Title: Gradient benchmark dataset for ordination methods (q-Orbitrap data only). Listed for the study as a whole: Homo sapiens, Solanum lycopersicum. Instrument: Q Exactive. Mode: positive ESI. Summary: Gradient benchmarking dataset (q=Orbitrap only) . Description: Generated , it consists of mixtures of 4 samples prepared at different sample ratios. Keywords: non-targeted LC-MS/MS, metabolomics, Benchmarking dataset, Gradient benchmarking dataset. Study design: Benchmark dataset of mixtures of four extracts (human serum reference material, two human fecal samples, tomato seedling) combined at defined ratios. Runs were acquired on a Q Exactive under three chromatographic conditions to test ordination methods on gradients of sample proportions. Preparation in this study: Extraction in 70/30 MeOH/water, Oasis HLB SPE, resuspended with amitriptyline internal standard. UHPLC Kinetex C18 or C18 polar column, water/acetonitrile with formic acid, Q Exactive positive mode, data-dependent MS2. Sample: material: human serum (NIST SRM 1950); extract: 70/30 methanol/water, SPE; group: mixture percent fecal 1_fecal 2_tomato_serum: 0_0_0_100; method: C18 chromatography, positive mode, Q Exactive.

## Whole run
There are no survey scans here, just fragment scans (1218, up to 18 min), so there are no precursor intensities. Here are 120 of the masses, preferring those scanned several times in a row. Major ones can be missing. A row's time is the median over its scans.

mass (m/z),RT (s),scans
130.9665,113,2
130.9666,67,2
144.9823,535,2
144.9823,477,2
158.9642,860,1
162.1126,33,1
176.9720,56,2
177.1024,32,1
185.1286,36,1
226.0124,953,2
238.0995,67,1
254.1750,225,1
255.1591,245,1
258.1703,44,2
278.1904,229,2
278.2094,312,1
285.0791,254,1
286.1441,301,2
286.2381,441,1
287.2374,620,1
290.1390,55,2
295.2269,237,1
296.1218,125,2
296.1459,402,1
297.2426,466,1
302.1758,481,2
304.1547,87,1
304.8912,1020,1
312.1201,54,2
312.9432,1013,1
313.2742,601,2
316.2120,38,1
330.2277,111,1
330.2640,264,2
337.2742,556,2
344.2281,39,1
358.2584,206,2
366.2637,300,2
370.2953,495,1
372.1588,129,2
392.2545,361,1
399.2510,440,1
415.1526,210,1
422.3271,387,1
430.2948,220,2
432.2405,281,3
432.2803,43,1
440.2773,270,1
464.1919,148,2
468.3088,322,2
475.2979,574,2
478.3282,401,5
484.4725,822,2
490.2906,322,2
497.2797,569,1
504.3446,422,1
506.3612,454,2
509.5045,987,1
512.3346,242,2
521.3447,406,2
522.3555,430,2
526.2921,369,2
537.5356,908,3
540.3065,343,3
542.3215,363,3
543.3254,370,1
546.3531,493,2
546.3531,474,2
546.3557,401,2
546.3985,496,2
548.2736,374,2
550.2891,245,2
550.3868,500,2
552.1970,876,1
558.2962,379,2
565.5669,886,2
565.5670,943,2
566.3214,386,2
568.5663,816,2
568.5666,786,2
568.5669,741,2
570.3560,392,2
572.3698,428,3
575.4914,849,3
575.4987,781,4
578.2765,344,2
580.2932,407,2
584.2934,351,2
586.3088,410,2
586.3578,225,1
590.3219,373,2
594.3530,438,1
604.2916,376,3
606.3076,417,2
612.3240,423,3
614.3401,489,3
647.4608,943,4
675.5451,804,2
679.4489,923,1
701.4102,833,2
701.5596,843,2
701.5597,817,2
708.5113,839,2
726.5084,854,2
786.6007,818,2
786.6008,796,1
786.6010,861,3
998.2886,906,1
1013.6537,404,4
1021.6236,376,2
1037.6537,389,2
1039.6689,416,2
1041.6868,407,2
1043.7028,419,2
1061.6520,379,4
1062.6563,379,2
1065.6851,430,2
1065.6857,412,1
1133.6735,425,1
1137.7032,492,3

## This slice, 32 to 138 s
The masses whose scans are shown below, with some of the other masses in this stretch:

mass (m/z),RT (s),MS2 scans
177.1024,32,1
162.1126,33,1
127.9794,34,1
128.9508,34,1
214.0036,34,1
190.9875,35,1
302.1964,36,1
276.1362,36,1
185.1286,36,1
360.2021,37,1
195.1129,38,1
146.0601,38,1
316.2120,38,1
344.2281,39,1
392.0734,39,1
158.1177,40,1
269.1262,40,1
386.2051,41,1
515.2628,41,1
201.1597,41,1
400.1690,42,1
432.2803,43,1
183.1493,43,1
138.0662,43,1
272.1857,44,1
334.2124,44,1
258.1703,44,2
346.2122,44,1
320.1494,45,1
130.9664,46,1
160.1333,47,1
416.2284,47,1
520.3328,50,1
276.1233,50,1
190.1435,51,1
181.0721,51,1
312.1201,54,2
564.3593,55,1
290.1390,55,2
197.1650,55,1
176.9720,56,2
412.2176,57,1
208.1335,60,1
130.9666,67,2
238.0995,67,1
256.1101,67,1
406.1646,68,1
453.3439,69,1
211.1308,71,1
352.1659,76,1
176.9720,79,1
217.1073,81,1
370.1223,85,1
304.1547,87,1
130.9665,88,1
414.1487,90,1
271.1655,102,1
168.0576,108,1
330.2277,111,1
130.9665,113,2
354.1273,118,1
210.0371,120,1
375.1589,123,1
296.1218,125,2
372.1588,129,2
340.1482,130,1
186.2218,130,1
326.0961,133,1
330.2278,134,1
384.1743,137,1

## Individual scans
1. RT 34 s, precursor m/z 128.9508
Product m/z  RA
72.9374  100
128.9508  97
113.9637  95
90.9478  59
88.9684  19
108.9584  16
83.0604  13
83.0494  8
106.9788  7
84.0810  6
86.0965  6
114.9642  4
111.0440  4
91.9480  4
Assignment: Likely inorganic or metal-containing ion.

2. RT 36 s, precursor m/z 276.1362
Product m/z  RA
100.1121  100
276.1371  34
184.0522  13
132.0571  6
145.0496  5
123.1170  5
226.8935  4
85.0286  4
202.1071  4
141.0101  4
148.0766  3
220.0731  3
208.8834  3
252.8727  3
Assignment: Low-mass fragments fit 100.1121 C6H14N+. Formula candidates: C12H23NO4P+, score 0.24.

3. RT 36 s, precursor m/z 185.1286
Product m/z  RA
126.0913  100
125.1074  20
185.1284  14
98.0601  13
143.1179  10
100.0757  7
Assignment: [M+H]+ of C9H16N2O2, probably N-[3-(2-oxopyrrolidin-1-yl)propyl]acetamide, CC(=O)NCCCN1CCCC1=O. Likely class: Pyrrolidines.
Ranked candidates for C9H16N2O2 [M+H]+: N-[3-(2-oxopyrrolidin-1-yl)propyl]acetamide, CC(=O)NCCCN1CCCC1=O 0.77; other 0.23
Fragment ions: 98.0601 = C5H8NO+; 100.0757 = C5H10NO+; 125.1074 = C7H13N2+; 126.0913 = C7H12NO+ from *CCCN1CCCC1=O; 143.1179 = C7H15N2O+; 185.1284 = C9H17N2O2+ precursor

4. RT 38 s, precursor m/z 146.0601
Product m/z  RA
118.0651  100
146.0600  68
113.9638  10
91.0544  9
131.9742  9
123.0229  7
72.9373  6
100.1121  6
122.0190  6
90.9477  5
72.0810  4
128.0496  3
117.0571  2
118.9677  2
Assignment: Ion formula C9H8NO+; adduct and structure open. This scan alone may not settle the call.
Fragment ions: 91.0544 = C7H7+; 118.0651 = C8H8N+; 146.0600 = C9H8NO+ precursor

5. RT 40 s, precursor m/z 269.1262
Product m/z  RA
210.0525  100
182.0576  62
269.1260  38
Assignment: [M+Na]+ of C14H18N2O2, probably Hypaphorine, C[N+](C)(C)C(Cc1c[nH]c2ccccc12)C(=O)O.
Ranked candidates: Hypaphorine, C[N+](C)(C)C(Cc1c[nH]c2ccccc12)C(=O)O as [M+Na]+ 0.81; 3-(1H-indol-3-yl)-2-(propylamino)propanoic acid, CCCNC(Cc1c[nH]c2ccccc12)C(=O)O as [M+Na]+ 0.07; other 0.12
Fragment ions: 182.0576 = C10H9NNaO+; 210.0525 = C11H9NNaO2+; 269.1260 = C14H18N2NaO2+ precursor

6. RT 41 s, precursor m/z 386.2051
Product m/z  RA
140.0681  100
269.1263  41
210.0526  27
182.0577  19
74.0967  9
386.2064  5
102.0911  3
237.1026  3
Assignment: Low-mass fragments fit 74.0967 C4H12N+. Formula candidates: C19H29N3NaO4+, score 0.09.

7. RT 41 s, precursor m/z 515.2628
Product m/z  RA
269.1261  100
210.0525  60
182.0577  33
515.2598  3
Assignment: Elutes with scan 5, and the two masses fit one molecule, C14H18N2O2, as [M+Na]+ there and [2M+Na]+ here. That would make the ion C28H36N4NaO4+.
Fragment ions: 182.0577 = C10H9NNaO+; 210.0525 = C11H9NNaO2+; 269.1261 = C14H18N2NaO2+; 515.2598 = C28H36N4NaO4+ precursor

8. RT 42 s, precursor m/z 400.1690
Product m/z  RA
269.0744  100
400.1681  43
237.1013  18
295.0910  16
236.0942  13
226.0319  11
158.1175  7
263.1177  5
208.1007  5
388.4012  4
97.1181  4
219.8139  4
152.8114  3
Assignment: [M+H]+ of C21H25N3O3S; best candidate, uncertain: 7-Hydroxy Quetiapine, OCCOCCN1CCN(C2=Nc3ccc(O)cc3Sc3ccccc32)CC1. Likely class: Benzothiazepines.
Ranked candidates for C21H25N3O3S [M+H]+: 7-Hydroxy Quetiapine, OCCOCCN1CCN(C2=Nc3ccc(O)cc3Sc3ccccc32)CC1 0.67; Quetiapine Sulfoxide, [O-][S+]1c2ccccc2N=C(N2CCN(CCOCCO)CC2)c2ccccc21 0.06; OCCOCCN1CCN(C2=Nc3cc(O)ccc3Sc3ccccc32)CC1 0.04; other 0.23
Fragment ions: 158.1175 = C8H16NO2+; 208.1007 = C8H18NO3S+; 226.0319 = C13H8NOS+; 236.0942 = C15H12N2O+•; 237.1013 = C15H13N2O+; 263.1177 = C17H15N2O+; 269.0744 = C15H13N2OS+; 295.0910 = C17H15N2OS+; 400.1681 = C21H26N3O3S+ precursor

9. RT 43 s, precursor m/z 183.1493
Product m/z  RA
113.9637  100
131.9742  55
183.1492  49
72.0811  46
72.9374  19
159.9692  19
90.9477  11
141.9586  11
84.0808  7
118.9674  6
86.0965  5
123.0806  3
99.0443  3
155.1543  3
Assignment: Likely inorganic or metal-containing ion.

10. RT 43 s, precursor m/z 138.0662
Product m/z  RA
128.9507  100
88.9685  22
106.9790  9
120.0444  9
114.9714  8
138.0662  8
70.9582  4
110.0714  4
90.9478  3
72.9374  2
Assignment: Tentative composition C6H8N3O+. This spectrum alone may not be enough to confirm it. Much of the strong signal is not assigned to this ion.

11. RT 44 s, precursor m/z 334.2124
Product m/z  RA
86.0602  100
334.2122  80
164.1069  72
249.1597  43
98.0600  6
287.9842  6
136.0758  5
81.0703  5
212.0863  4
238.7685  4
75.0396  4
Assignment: Likely formula C18H27N3O3 ([M+H]+, ion C18H28N3O3+).
Fragment ions: 81.0703 = C6H9+; 86.0602 = C4H8NO+; 98.0600 = C5H8NO+; 136.0758 = C8H10NO+; 164.1069 = C10H14NO+; 249.1597 = C14H21N2O2+; 334.2122 = C18H28N3O3+ precursor

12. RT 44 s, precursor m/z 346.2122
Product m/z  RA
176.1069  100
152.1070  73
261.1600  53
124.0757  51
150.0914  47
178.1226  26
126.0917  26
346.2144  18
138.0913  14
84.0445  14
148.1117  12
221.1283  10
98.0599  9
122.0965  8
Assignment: Tentative composition C19H28N3O3+.
Fragment ions: 84.0445 = C4H6NO+; 98.0599 = C5H8NO+; 122.0965 = C8H12N+; 124.0757 = C7H10NO+; 126.0917 = C7H12NO+; 138.0913 = C8H12NO+; 148.1117 = C10H14N+; 150.0914 = C9H12NO+; 152.1070 = C9H14NO+; 176.1069 = C11H14NO+; 178.1226 = C11H16NO+; 221.1283 = C12H17N2O2+; 261.1600 = C15H21N2O2+; 346.2144 = C19H28N3O3+ precursor

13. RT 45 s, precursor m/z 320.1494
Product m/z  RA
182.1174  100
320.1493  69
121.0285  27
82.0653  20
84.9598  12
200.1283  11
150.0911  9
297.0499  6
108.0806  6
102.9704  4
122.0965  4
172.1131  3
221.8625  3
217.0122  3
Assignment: Tentatively COC(=O)C1C(OC(=O)c2cccc(O)c2)CC2CCC1N2C or a related isomer (C17H21NO5, [M+H]+). Likely class: Benzene and substituted derivatives.
Ranked candidates for C17H21NO5 [M+H]+: COC(=O)C1C(OC(=O)c2cccc(O)c2)CC2CCC1N2C 0.33; COC(=O)C1C(OC(=O)c2ccc(O)cc2)CC2CCC1N2C 0.26; other 0.41
Fragment ions: 82.0653 = C5H8N+; 108.0806 = C7H10N+; 121.0285 = C7H5O2+; 150.0911 = C9H12NO+; 182.1174 = C10H16NO2+; 200.1283 = C10H18NO3+; 320.1493 = C17H22NO5+ precursor

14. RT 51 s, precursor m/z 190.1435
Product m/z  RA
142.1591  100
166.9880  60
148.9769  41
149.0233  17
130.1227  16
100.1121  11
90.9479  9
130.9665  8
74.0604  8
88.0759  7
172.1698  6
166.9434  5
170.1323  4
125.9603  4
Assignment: Tentative composition C9H20NO3+.

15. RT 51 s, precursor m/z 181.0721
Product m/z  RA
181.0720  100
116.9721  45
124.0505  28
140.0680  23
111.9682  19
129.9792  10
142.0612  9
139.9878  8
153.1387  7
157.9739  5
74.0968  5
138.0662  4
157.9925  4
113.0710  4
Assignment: Likely formula C7H8N4O2 ([M+H]+, ion C7H9N4O2+).

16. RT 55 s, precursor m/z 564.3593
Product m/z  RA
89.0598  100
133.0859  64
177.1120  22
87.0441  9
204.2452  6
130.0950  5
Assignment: [M+NH4]+ of C24H50O13; best candidate, uncertain: dodecaethylene glycol, OCCOCCOCCOCCOCCOCCOCCOCCOCCOCCOCCOCCO. Likely class: Organooxygen compounds.
Ranked candidates for C24H50O13 [M+NH4]+: dodecaethylene glycol, OCCOCCOCCOCCOCCOCCOCCOCCOCCOCCOCCOCCO 0.60; other 0.40
Fragment ions: 87.0441 = C4H7O2+; 89.0598 = C4H9O2+; 133.0859 = C6H13O3+; 177.1120 = C8H17O4+

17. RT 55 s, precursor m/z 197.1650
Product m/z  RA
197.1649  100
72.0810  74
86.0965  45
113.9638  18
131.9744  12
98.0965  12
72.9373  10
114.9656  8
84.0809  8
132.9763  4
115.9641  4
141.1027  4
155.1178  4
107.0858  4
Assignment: Ion formula C11H21N2O+; adduct and structure open.
Fragment ions: 72.0810 = C4H10N+; 84.0809 = C5H10N+; 86.0965 = C5H12N+; 98.0965 = C6H12N+; 107.0858 = C8H11+; 141.1027 = C7H13N2O+; 155.1178 = C8H15N2O+; 197.1649 = C11H21N2O+ precursor

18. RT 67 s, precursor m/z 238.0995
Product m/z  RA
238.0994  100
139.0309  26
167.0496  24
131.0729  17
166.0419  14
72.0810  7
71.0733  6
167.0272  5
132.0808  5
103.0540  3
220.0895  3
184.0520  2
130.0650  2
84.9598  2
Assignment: Ion formula C13H17ClNO+; adduct and structure open. Likely class: Oxazinanes.
Fragment ions: 72.0810 = C4H10N+; 103.0540 = C8H7+; 130.0650 = C9H8N+; 131.0729 = C9H9N+•; 132.0808 = C9H10N+; 139.0309 = C8H8Cl+; 166.0419 = C9H9ClN+; 167.0496 = C9H10ClN+•; 184.0520 = C9H11ClNO+; 220.0895 = C13H15ClN+; 238.0994 = C13H17ClNO+ precursor

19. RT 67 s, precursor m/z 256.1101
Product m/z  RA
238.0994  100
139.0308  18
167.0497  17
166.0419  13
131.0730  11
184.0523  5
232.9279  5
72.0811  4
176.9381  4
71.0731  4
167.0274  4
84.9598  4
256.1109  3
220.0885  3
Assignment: Level 2: Radafaxine | C13H18ClNO2 | [M+H]+ | CC1NC(C)(C)COC1(O)c1cccc(Cl)c1 The spectrum does not separate it from hydroxybupropion (CC(NC(C)(C)CO)C(=O)c1cccc(Cl)c1). Class: Oxazinanes.
Fragment ions: 72.0811 = C4H10N+; 131.0730 = C9H9N+•; 139.0308 = C8H8Cl+; 166.0419 = C9H9ClN+; 167.0497 = C9H10ClN+•; 184.0523 = C9H11ClNO+; 220.0885 = C13H15ClN+; 238.0994 = C13H17ClNO+; 256.1109 = C13H19ClNO2+ precursor

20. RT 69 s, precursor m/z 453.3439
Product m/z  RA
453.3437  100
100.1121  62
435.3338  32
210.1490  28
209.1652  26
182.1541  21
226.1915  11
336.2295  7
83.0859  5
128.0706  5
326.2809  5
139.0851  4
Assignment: Ion formula C24H45N4O4+; adduct and structure open. Likely class: Lactams.
Fragment ions: 83.0859 = C6H11+; 100.1121 = C6H14N+; 128.0706 = C6H10NO2+; 182.1541 = C11H20NO+; 209.1652 = C12H21N2O+; 210.1490 = C12H20NO2+; 226.1915 = C12H24N3O+; 326.2809 = C18H36N3O2+; 435.3338 = C24H43N4O3+; 453.3437 = C24H45N4O4+ precursor

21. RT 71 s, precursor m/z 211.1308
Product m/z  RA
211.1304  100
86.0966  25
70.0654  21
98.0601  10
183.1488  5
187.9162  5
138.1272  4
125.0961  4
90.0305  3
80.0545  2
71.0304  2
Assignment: Low-mass fragments fit 138.1272 C9H16N+, 86.0966 C5H12N+. Commonly read as 86.0966 (leucine or isoleucine immonium), though other structures fit.

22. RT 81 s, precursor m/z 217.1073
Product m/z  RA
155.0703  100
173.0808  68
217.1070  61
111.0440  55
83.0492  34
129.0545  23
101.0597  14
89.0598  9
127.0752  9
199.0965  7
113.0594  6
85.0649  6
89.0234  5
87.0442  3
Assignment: Ion formula C10H17O5+; adduct and structure open.
Fragment ions: 83.0492 = C5H7O+; 85.0649 = C5H9O+; 89.0234 = C3H5O3+; 89.0598 = C4H9O2+; 101.0597 = C5H9O2+; 111.0440 = C6H7O2+; 113.0594 = C6H9O2+; 127.0752 = C7H11O2+; 129.0545 = C6H9O3+; 155.0703 = C8H11O3+; 173.0808 = C8H13O4+; 199.0965 = C10H15O4+; 217.1070 = C10H17O5+ precursor

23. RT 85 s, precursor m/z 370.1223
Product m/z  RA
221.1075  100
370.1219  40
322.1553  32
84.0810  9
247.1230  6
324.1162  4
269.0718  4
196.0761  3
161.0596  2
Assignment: Likely formula C19H19N3O3S ([M+H]+, ion C19H20N3O3S+). Likely class: Benzothiazepines.
Ranked candidates for C19H19N3O3S [M+H]+: O=C(O)CN1CCN(C2=Nc3ccccc3S(=O)c3ccccc32)CC1 (in silico) 0.22; other 0.78
Fragment ions: 84.0810 = C5H10N+; 221.1075 = C15H13N2+; 247.1230 = C17H15N2+; 322.1553 = C19H20N3O2+; 324.1162 = C18H18N3OS+; 370.1219 = C19H20N3O3S+ precursor

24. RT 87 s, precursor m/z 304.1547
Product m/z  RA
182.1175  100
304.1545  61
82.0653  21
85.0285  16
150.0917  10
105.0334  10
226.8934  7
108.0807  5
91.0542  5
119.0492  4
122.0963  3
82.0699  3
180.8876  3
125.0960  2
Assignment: Putatively Cocaine (C17H21NO4, [M+H]+): COC(=O)C1C(OC(=O)c2ccccc2)CC2CCC1N2C. Compound class: Benzenoids > Benzene and substituted derivatives.
Fragment ions: 82.0653 = C5H8N+; 91.0542 = C7H7+; 105.0334 = C7H5O+ benzoyl; 108.0807 = C7H10N+; 119.0492 = C8H7O+; 122.0963 = C8H12N+; 150.0917 = C9H12NO+; 182.1175 = C10H16NO2+ from *C1CC2CCC(C1C(=O)OC)N2C; 304.1545 = C17H22NO4+ precursor

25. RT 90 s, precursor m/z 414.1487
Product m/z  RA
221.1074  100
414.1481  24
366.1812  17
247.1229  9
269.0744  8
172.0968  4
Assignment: Likely formula C21H23N3O4S ([M+H]+, ion C21H24N3O4S+). Likely class: Benzothiazepines.
Ranked candidates for C21H23N3O4S [M+H]+: O=C(O)COCCN1CCN(C2=Nc3ccccc3S(=O)c3ccccc32)CC1 (in silico) 0.20; other 0.80
Fragment ions: 172.0968 = C8H14NO3+; 221.1074 = C15H13N2+; 247.1229 = C17H15N2+; 269.0744 = C15H13N2OS+; 366.1812 = C21H24N3O3+; 414.1481 = C21H24N3O4S+ precursor

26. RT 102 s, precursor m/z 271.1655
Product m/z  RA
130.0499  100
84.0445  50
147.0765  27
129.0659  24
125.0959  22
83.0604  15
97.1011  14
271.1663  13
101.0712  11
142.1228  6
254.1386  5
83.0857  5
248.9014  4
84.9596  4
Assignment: Likely formula C13H22N2O4 ([M+H]+, ion C13H23N2O4+). Likely class: Carboxylic acids and derivatives.
Fragment ions: 83.0604 = C4H7N2+; 83.0857 = C6H11+; 84.0445 = C4H6NO+; 97.1011 = C7H13+; 101.0712 = C4H9N2O+; 125.0959 = C8H13O+; 129.0659 = C5H9N2O2+; 130.0499 = C5H8NO3+; 142.1228 = C8H16NO+; 147.0765 = C5H11N2O3+; 254.1386 = C13H20NO4+; 271.1663 = C13H23N2O4+ precursor

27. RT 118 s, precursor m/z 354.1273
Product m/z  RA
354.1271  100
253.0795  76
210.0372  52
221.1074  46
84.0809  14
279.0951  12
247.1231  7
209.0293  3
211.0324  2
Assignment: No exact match. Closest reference: Quetiapine, OCCOCCN1CCN(C2=Nc3ccccc3Sc3ccccc32)CC1 ([M+H]+ 384.1740), shifted by -30.0470 (-C2H6). Ion C19H20N3O2S+, neutral C19H19N3O2S. The formula is firmer than the structure.
Fragment ions: 210.0372 = C13H8NS+; 211.0324 = C12H7N2S+; 221.1074 = C15H13N2+; 247.1231 = C17H15N2+; 253.0795 = C15H13N2S+; 279.0951 = C17H15N2S+; 354.1271 = C19H20N3O2S+ precursor

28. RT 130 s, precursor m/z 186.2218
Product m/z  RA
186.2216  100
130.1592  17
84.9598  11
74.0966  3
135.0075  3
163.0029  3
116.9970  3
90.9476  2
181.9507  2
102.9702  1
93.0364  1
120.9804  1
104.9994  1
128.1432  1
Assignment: Ion formula C12H28N+; adduct and structure open.

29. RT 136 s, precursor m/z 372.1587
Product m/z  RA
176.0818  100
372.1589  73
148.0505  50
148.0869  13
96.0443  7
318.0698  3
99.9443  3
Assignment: Trazodone, O=c1n(CCCN2CCN(c3cccc(Cl)c3)CC2)nc2ccccn12; C19H22ClN5O, [M+H]+. No standard was run. Likely class: Diazinanes.
Ranked candidates for C19H22ClN5O [M+H]+: Trazodone, O=c1n(CCCN2CCN(c3cccc(Cl)c3)CC2)nc2ccccn12 0.99; other 0.01
Fragment ions: 96.0443 = C5H6NO+; 148.0505 = C7H6N3O+ from *Cn1nc2ccccn2c1=O; 148.0869 = C8H10N3+; 176.0818 = C9H10N3O+ from *CCCn1nc2ccccn2c1=O; 372.1589 = C19H23ClN5O+ precursor

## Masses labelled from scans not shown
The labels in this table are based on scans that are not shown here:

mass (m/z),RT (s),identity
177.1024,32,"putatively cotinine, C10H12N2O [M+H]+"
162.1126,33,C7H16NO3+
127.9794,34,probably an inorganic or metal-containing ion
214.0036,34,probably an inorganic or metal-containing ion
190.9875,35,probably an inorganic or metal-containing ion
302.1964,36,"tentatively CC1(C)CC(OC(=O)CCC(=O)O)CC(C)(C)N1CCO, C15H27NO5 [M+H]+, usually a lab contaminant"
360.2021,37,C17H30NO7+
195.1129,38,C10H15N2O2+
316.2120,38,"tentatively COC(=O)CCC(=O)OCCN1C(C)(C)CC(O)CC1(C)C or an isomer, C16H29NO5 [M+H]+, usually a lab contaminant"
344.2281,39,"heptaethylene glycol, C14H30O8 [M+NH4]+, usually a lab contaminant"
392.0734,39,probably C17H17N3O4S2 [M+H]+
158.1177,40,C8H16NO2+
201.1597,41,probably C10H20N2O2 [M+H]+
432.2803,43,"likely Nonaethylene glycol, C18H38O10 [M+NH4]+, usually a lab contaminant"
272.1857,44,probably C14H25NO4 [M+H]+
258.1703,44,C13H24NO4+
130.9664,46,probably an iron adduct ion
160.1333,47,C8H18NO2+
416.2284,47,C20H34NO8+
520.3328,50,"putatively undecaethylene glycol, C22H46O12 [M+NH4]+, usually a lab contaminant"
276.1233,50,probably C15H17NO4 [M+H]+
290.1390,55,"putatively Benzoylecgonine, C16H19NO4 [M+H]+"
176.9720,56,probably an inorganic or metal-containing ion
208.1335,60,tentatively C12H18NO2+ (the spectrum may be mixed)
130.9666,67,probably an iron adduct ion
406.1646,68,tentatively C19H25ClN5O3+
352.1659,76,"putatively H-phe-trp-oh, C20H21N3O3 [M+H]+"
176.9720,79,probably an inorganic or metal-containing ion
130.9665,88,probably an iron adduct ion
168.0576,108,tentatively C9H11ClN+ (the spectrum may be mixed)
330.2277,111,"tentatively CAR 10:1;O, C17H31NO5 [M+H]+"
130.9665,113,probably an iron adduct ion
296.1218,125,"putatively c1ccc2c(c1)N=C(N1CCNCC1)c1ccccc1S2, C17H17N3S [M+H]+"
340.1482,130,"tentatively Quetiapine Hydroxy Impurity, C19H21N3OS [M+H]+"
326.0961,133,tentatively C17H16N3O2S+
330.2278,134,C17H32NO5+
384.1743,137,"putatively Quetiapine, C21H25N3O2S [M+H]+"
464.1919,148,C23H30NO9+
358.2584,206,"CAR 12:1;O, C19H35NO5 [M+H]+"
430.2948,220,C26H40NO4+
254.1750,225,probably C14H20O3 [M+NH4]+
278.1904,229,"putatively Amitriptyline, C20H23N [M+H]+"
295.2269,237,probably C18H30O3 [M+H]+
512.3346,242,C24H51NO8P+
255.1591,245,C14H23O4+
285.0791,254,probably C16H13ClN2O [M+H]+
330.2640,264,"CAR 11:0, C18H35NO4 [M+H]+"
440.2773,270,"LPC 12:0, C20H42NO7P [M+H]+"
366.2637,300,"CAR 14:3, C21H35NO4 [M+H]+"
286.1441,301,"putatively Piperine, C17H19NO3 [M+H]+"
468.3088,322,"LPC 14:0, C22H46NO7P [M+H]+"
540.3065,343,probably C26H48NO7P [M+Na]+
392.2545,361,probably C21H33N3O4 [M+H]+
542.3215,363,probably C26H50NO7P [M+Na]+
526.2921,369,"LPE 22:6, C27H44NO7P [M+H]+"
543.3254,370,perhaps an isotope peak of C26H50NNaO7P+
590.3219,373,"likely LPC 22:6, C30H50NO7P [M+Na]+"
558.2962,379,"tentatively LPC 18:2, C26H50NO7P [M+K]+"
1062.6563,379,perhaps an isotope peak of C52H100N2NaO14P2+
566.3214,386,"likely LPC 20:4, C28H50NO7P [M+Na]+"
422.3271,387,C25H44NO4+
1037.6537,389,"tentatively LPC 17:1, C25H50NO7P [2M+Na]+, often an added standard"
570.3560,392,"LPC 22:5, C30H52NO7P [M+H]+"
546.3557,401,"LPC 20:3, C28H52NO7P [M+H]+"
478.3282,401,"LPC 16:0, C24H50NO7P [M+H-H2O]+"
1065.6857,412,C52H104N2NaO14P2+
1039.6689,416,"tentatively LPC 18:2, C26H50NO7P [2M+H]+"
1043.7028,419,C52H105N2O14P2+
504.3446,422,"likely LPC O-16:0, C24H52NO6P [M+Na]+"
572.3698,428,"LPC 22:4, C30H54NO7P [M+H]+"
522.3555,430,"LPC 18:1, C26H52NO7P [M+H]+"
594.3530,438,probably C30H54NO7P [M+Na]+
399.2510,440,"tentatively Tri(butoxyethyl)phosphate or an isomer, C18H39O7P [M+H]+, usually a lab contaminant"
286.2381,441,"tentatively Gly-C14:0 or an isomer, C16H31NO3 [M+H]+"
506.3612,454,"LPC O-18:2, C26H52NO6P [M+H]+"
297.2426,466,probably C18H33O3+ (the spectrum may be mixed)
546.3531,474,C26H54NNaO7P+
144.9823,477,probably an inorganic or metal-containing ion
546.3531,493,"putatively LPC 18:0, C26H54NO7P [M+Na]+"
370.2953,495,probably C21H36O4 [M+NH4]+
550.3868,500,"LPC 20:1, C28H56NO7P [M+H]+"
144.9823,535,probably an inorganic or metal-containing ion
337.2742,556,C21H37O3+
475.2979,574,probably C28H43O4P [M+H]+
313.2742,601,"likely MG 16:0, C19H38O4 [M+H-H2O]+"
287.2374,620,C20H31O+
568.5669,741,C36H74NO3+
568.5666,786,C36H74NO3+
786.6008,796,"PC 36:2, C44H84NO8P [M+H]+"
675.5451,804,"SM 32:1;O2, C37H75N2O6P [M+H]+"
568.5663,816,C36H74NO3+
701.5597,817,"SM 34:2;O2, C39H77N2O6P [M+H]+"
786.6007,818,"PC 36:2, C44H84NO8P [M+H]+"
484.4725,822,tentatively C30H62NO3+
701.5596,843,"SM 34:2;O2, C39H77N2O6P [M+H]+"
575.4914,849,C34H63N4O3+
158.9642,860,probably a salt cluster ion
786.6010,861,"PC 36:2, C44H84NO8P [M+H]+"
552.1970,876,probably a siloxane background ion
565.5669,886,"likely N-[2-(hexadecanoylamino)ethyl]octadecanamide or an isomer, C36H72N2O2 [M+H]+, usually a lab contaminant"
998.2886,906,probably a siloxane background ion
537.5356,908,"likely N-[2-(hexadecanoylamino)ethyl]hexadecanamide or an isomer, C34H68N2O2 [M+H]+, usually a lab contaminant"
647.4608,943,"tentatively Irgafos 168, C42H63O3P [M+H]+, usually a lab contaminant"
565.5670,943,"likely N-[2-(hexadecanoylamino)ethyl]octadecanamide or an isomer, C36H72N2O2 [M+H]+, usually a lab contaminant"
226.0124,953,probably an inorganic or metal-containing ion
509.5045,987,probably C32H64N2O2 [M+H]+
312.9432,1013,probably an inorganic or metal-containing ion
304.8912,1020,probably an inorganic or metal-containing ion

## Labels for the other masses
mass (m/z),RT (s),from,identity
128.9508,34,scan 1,probably an inorganic or metal-containing ion
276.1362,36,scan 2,no label
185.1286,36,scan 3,"likely N-[3-(2-oxopyrrolidin-1-yl)propyl]acetamide, C9H16N2O2 [M+H]+"
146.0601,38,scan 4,probably C9H8NO+
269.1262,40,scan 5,"likely Hypaphorine, C14H18N2O2 [M+Na]+"
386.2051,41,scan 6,no label
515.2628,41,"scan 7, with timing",probably [2M+Na]+ of the molecule that gives 269.1262 (likely Hypaphorine)
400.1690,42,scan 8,"tentatively 7-Hydroxy Quetiapine, C21H25N3O3S [M+H]+"
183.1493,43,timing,probably [M+H-H2O]+ of the molecule that gives 201.1597 (C10H20N2O2)
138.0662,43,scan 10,tentatively C6H8N3O+ (the spectrum may be mixed)
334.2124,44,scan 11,probably C18H27N3O3 [M+H]+
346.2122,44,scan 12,tentatively C19H28N3O3+
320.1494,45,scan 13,"tentatively COC(=O)C1C(OC(=O)c2cccc(O)c2)CC2CCC1N2C or an isomer, C17H21NO5 [M+H]+"
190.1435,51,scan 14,tentatively C9H20NO3+
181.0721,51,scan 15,probably C7H8N4O2 [M+H]+
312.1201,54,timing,probably [M+Na]+ of the molecule that gives 290.1390 (putatively Benzoylecgonine)
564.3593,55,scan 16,"tentatively dodecaethylene glycol, C24H50O13 [M+NH4]+, usually a lab contaminant"
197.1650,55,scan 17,C11H21N2O+
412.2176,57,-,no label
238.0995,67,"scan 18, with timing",probably [M+H-H2O]+ of the molecule that gives 256.1101 (putatively Radafaxine or an isomer)
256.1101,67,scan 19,"putatively Radafaxine or an isomer, C13H18ClNO2 [M+H]+"
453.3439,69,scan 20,C24H45N4O4+
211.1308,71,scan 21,no label
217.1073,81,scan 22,C10H17O5+
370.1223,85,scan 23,probably C19H19N3O3S [M+H]+
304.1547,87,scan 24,"putatively Cocaine, C17H21NO4 [M+H]+"
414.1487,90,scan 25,probably C21H23N3O4S [M+H]+
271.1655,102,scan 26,probably C13H22N2O4 [M+H]+
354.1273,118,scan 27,probably C19H19N3O2S [M+H]+
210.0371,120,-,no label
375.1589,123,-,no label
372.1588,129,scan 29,"Trazodone, C19H22ClN5O [M+H]+"
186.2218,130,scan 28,probably C12H28N+
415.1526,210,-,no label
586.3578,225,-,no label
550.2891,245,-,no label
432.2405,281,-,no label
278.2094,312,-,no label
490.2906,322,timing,probably [M+Na]+ of the molecule that gives 468.3088 (LPC 14:0)
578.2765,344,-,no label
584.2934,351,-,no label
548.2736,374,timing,probably [M+Na]+ of the molecule that gives 526.2921 (LPE 22:6)
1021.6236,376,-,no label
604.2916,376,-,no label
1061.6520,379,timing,probably [2M+Na]+ of the molecule that gives 558.2962 (tentatively LPC 18:2)
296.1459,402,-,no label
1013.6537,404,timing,probably [2M+Na]+ of the molecule that gives 478.3282 (LPC 16:0)
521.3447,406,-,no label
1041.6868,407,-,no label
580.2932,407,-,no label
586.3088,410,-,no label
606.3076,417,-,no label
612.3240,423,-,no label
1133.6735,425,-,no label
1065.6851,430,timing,probably [2M+Na]+ of the molecule that gives 522.3555 (LPC 18:1)
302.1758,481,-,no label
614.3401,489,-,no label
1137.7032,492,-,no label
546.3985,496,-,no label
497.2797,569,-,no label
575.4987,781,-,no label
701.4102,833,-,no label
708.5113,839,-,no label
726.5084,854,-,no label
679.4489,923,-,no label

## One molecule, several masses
- At 40 s, 2 masses probably come from one molecule, likely Hypaphorine (C14H18N2O2): 269.1262 [M+Na]+ and 515.2628 [2M+Na]+.
- At 41 s, 2 masses probably come from one molecule, C10H20N2O2: 201.1597 [M+H]+ and 183.1493 [M+H-H2O]+.
- At 55 s, 2 masses probably come from one molecule, putatively Benzoylecgonine (C16H19NO4): 290.1390 [M+H]+ and 312.1201 [M+Na]+.
- At 67 s, 2 masses probably come from one molecule, putatively Radafaxine or an isomer (C13H18ClNO2): 256.1101 [M+H]+ and 238.0995 [M+H-H2O]+.
- At 322 s, 2 masses probably come from one molecule, LPC 14:0 (C22H46NO7P): 468.3088 [M+H]+ and 490.2906 [M+Na]+.
- At 369 s, 2 masses probably come from one molecule, LPE 22:6 (C27H44NO7P): 526.2921 [M+H]+ and 548.2736 [M+Na]+.
- At 379 s, 2 masses probably come from one molecule, tentatively LPC 18:2 (C26H50NO7P): 558.2962 [M+K]+ and 1061.6520 [2M+Na]+.
- At 401 s, 2 masses probably come from one molecule, LPC 16:0 (C24H50NO7P): 478.3282 [M+H-H2O]+ and 1013.6537 [2M+Na]+.
- At 430 s, 2 masses probably come from one molecule, LPC 18:1 (C26H52NO7P): 522.3555 [M+H]+ and 1065.6851 [2M+Na]+.